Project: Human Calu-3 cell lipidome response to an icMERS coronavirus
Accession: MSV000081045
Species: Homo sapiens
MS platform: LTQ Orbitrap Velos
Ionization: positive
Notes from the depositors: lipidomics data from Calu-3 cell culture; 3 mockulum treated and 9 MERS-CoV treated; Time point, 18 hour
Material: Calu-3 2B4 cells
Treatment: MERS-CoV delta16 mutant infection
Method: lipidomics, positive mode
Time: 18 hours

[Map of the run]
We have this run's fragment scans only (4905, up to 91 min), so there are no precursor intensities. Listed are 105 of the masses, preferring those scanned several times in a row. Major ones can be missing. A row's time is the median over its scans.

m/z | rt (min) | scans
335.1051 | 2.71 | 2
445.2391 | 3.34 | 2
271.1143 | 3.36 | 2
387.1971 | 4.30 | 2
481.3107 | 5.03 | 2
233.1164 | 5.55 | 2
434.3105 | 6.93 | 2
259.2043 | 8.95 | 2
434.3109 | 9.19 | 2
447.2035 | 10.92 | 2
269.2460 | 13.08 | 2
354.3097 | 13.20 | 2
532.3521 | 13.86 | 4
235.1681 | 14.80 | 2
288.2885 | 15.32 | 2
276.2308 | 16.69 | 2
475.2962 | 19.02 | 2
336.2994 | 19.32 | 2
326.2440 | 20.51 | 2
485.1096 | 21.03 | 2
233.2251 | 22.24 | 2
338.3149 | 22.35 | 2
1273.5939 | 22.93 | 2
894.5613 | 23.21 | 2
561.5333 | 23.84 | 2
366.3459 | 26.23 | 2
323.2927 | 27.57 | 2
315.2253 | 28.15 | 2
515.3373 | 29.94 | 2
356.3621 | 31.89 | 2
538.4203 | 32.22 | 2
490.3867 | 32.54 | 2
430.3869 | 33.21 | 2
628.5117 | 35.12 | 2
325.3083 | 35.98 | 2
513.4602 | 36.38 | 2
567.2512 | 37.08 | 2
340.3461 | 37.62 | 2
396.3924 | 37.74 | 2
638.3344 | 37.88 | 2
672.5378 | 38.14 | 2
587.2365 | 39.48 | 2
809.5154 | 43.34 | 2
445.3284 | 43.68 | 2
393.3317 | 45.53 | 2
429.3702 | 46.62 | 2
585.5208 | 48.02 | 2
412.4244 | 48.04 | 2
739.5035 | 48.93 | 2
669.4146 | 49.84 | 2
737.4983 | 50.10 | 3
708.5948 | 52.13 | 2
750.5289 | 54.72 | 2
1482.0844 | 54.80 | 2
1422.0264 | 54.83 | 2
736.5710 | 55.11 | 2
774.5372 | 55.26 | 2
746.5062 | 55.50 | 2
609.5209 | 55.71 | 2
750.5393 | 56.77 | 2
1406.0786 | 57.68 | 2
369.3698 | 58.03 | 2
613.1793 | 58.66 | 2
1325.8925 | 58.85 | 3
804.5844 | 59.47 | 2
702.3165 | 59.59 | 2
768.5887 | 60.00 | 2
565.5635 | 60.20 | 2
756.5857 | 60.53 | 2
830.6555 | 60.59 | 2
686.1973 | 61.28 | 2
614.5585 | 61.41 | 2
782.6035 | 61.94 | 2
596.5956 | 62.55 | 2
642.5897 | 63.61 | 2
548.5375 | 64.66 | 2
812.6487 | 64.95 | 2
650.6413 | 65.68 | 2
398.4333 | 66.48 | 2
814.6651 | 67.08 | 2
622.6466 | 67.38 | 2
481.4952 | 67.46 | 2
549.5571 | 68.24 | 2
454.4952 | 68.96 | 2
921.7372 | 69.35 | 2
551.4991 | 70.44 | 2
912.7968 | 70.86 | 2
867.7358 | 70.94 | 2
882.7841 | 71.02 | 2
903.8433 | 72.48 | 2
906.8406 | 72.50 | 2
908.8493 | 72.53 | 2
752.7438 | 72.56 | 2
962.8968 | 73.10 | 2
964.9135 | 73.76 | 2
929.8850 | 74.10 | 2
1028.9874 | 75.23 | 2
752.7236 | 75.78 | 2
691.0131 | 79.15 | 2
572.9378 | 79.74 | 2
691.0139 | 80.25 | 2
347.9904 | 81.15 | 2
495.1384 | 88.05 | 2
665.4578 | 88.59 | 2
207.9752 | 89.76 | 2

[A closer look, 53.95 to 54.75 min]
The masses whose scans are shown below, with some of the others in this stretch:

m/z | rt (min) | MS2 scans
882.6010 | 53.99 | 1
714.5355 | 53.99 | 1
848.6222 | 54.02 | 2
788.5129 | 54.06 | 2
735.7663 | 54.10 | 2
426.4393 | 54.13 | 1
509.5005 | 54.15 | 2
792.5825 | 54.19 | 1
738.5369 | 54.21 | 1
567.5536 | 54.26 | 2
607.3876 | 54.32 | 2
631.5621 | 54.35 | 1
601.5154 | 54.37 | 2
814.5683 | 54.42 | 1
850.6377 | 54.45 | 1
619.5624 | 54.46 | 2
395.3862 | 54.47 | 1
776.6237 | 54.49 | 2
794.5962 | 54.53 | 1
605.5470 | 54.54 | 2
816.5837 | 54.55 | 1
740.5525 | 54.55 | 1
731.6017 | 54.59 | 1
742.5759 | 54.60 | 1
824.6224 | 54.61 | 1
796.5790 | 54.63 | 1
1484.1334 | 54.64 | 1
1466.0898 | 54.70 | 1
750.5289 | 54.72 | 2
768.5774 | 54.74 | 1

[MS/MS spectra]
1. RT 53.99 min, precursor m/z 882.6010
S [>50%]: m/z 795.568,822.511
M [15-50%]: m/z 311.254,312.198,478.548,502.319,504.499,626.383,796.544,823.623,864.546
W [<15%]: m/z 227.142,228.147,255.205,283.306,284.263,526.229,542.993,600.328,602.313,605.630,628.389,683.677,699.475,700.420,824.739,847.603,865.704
Ion formula probably C45H89NO13P+.

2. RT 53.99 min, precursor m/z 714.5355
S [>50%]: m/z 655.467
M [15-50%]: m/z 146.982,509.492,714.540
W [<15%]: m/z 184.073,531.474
Probably PC O-30:0, C38H78NO7P, as [M+Na]+.
Annotated peaks: 714.540 C38H78NNaO7P+ (precursor); 655.467 C35H69NaO7P+; 509.492 C33H65O3+; 146.982 C2H5NaO4P+

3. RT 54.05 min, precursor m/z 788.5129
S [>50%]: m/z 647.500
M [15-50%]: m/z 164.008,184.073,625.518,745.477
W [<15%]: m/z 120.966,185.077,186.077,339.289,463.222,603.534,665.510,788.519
Ion formula probably C43H76NNaO8P+.
Annotated peaks: 788.519 C43H76NNaO8P+ (precursor); 745.477 C41H71NaO8P+; 647.500 C41H68NaO4+; 339.289 C21H39O3+; 164.008 C2H8NNaO4P+

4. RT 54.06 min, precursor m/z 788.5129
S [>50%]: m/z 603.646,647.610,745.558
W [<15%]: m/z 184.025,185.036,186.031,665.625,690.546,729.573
Ion formula probably C43H76NNaO8P+. A better scan would help confirm this. Some main peaks are unassigned, so the spectrum may be mixed.

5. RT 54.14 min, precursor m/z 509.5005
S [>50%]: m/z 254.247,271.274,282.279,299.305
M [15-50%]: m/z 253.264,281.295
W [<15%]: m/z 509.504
[M+H]+ of C32H64N2O2; probably N-[2-(tetradecanoylamino)ethyl]hexadecanamide, CCCCCCCCCCCCCCCC(=O)NCCNC(=O)CCCCCCCCCCCCC or a near isomer.
Annotated peaks: 509.504 C32H65N2O2+ (precursor); 299.305 C18H39N2O+; 282.279 C18H36NO+; 281.295 C18H37N2+; 271.274 C16H35N2O+; 254.247 C16H32NO+; 253.264 C16H33N2+

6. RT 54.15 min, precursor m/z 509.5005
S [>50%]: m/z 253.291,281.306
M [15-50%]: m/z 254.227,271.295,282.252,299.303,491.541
Composition C32H65N2O2+; not identified further. A better scan would help confirm this.

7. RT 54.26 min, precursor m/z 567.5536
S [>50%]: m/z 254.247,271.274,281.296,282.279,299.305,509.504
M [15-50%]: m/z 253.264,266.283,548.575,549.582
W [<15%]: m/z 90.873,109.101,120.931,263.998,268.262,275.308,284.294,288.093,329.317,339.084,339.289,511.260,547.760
Reads as inorganic or metal-containing ion. A better scan would help confirm this.

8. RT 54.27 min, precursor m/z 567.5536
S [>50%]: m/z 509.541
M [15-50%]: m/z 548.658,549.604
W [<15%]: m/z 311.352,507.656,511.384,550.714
Reads as inorganic or metal-containing ion. A better scan would help confirm this.

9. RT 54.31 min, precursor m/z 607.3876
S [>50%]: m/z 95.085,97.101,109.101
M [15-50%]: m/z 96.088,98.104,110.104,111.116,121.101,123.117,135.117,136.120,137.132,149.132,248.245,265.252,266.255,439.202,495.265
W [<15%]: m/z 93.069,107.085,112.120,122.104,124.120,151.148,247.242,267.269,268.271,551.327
C38H56O4P+; most likely C38H55O4P as [M+H]+. No structure assigned. A better scan would help confirm this.
Possible structures for C38H55O4P [M+H]+ (probability): 0.13 CC(C)(C)c1ccc(OP(=O)(Oc2ccc(C(C)(C)C)cc2C(C)(C)C)Oc2ccc(C(C)(C)C)cc2C(C)(C)C)cc1 (in silico); 0.03 (2-tert-butylphenyl) bis(2,4-ditert-butylphenyl) phosphate, CC(C)(C)c1ccc(OP(=O)(Oc2ccccc2C(C)(C)C)Oc2ccc(C(C)(C)C)cc2C(C)(C)C)c(C(C)(C)C)c1; 0.84 none of these
Annotated peaks: 551.327 C34H48O4P+; 495.265 C30H40O4P+; 439.202 C26H32O4P+; 267.269 C18H35O+; 265.252 C18H33O+; 247.242 C18H31+; 151.148 C11H19+; 149.132 C11H17+; 137.132 C10H17+; 135.117 C10H15+; 123.117 C9H15+; 121.101 C9H13+; 111.116 C8H15+; 109.101 C8H13+; 107.085 C8H11+; 97.101 C7H13+; 95.085 C7H11+; 93.069 C7H9+

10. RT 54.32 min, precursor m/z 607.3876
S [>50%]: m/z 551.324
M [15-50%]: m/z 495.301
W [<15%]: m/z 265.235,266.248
Ion formula probably C38H56O4P+. A better scan would help confirm this.

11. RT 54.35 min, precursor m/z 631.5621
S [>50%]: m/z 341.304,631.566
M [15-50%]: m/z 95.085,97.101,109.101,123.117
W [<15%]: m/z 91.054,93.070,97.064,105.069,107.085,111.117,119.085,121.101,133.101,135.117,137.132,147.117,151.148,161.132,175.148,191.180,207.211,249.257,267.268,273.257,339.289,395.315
C41H75O4+; most likely C41H76O5 as [M+H-H2O]+. No structure assigned.
Annotated peaks: 631.566 C41H75O4+ (precursor); 395.315 C24H43O4+; 341.304 C21H41O3+; 273.257 C20H33+; 267.268 C18H35O+; 191.180 C14H23+; 175.148 C13H19+; 161.132 C12H17+; 151.148 C11H19+; 147.117 C11H15+; 137.132 C10H17+; 135.117 C10H15+; 133.101 C10H13+; 123.117 C9H15+; 121.101 C9H13+; 119.085 C9H11+; 111.117 C8H15+; 109.101 C8H13+; 107.085 C8H11+; 97.101 C7H13+; 97.064 C6H9O+; 95.085 C7H11+; 93.070 C7H9+

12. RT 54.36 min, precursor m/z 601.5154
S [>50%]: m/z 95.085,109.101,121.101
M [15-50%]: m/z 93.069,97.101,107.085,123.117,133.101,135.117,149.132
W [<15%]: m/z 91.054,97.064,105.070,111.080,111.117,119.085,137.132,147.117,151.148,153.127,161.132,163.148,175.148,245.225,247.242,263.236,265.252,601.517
C39H69O4+; most likely C39H70O5 as [M+H-H2O]+. No structure assigned.
Annotated peaks: 601.517 C39H69O4+ (precursor); 265.252 C18H33O+; 263.236 C18H31O+; 247.242 C18H31+; 175.148 C13H19+; 163.148 C12H19+; 161.132 C12H17+; 153.127 C10H17O+; 151.148 C11H19+; 149.132 C11H17+; 147.117 C11H15+; 137.132 C10H17+; 135.117 C10H15+; 133.101 C10H13+; 123.117 C9H15+; 121.101 C9H13+; 119.085 C9H11+; 111.117 C8H15+; 111.080 C7H11O+; 109.101 C8H13+; 107.085 C8H11+; 105.070 C8H9+; 97.101 C7H13+; 97.064 C6H9O+; 95.085 C7H11+; 93.069 C7H9+; 91.054 C7H7+

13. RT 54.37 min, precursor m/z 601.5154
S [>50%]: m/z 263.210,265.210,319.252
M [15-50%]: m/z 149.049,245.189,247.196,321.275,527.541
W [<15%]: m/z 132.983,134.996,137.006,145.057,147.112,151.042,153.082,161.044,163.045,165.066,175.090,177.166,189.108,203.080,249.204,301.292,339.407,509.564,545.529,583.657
Ion formula probably C39H69O4+. A better scan would help confirm this. Some main peaks are unassigned, so the spectrum may be mixed.

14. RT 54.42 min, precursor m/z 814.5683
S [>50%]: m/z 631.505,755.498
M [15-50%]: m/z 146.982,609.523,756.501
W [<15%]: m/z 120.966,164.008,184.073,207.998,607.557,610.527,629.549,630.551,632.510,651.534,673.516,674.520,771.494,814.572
Probably PC O-38:6, C46H82NO7P, as [M+Na]+.
Annotated peaks: 814.572 C46H82NNaO7P+ (precursor); 755.498 C43H73NaO7P+; 207.998 C3H8NNaO6P+; 164.008 C2H8NNaO4P+; 146.982 C2H5NaO4P+

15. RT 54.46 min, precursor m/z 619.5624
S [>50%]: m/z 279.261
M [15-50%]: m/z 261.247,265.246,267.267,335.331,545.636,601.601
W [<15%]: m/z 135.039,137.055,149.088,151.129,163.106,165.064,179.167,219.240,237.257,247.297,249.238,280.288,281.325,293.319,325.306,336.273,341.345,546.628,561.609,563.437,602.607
Composition C40H75O4+; not identified further. A better scan would help confirm this.

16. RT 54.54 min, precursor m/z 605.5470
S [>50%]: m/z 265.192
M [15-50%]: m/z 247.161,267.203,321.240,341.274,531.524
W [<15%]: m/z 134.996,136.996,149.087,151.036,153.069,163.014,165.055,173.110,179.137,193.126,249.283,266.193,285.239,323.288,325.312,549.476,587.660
Composition C39H73O4+; not identified further. A better scan would help confirm this.

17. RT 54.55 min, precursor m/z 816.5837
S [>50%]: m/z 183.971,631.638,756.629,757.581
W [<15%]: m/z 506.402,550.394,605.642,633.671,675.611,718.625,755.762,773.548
Ion formula probably C46H84NNaO7P+. Another ion of the same compound would help confirm this.

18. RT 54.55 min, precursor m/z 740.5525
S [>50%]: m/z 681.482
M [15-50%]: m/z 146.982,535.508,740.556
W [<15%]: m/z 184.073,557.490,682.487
Tentatively the lipid PC O-32:1 (C40H80NO7P, [M+Na]+).
Annotated peaks: 740.556 C40H80NNaO7P+ (precursor); 681.482 C37H71NaO7P+; 535.508 C35H67O3+; 146.982 C2H5NaO4P+

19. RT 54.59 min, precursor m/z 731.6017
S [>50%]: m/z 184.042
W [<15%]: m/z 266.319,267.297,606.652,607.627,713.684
Composition C41H84N2O6P+; not identified further. A better scan would help confirm this. Some main peaks are unassigned, so the spectrum may be mixed.

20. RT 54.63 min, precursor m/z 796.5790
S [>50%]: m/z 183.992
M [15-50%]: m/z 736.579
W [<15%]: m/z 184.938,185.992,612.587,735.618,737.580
Ion formula probably C45H83NO8P+. A better scan would help confirm this.
Annotated peaks: 736.579 C44H81O6P+•; 183.992 C7H5O4P+•

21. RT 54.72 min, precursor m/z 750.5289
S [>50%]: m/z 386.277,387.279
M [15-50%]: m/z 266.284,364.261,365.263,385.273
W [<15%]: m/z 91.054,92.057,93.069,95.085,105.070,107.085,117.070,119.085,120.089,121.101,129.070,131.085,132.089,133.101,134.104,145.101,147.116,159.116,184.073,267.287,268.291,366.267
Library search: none. Formula: undetermined. Low-mass fragments fit 145.101 C11H13+, 133.101 C10H13+, 131.085 C10H11+, 121.101 C9H13+, 119.085 C9H11+, 117.070 C9H9+, 107.085 C8H11+, 105.070 C8H9+, 95.085 C7H11+, 93.069 C7H9+, 91.054 C7H7+.

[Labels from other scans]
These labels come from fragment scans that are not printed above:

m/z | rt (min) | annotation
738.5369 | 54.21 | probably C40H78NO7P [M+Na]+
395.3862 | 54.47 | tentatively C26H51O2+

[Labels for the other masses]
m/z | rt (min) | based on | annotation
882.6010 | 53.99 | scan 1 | tentatively C45H89NO13P+
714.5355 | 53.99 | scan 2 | likely PC O-30:0, C38H78NO7P [M+Na]+
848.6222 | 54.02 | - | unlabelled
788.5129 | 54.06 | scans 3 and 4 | tentatively C43H76NNaO8P+
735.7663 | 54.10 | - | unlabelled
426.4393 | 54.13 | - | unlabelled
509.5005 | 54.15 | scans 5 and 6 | likely N-[2-(tetradecanoylamino)ethyl]hexadecanamide or an isomer, C32H64N2O2 [M+H]+, usually a lab contaminant
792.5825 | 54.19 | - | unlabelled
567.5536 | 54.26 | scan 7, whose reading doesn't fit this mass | unlabelled
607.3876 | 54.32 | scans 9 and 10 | probably C38H55O4P [M+H]+
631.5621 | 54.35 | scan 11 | probably C41H76O5 [M+H-H2O]+
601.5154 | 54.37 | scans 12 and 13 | probably C39H70O5 [M+H-H2O]+
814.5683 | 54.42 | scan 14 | likely PC O-38:6, C46H82NO7P [M+Na]+
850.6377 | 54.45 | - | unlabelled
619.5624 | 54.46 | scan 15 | probably C40H75O4+
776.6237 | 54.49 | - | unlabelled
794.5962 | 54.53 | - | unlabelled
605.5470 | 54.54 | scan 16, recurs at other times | probably C39H73O4+ (perhaps background, or a peak's tail)
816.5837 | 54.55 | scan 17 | tentatively C46H84NNaO7P+
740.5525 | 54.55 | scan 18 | tentatively PC O-32:1, C40H80NO7P [M+Na]+
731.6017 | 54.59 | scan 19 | probably C41H84N2O6P+ (the spectrum may be mixed)
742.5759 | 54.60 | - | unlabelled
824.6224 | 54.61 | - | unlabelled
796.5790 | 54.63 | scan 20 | tentatively C45H83NO8P+
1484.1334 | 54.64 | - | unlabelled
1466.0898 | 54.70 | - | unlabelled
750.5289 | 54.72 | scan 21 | unlabelled
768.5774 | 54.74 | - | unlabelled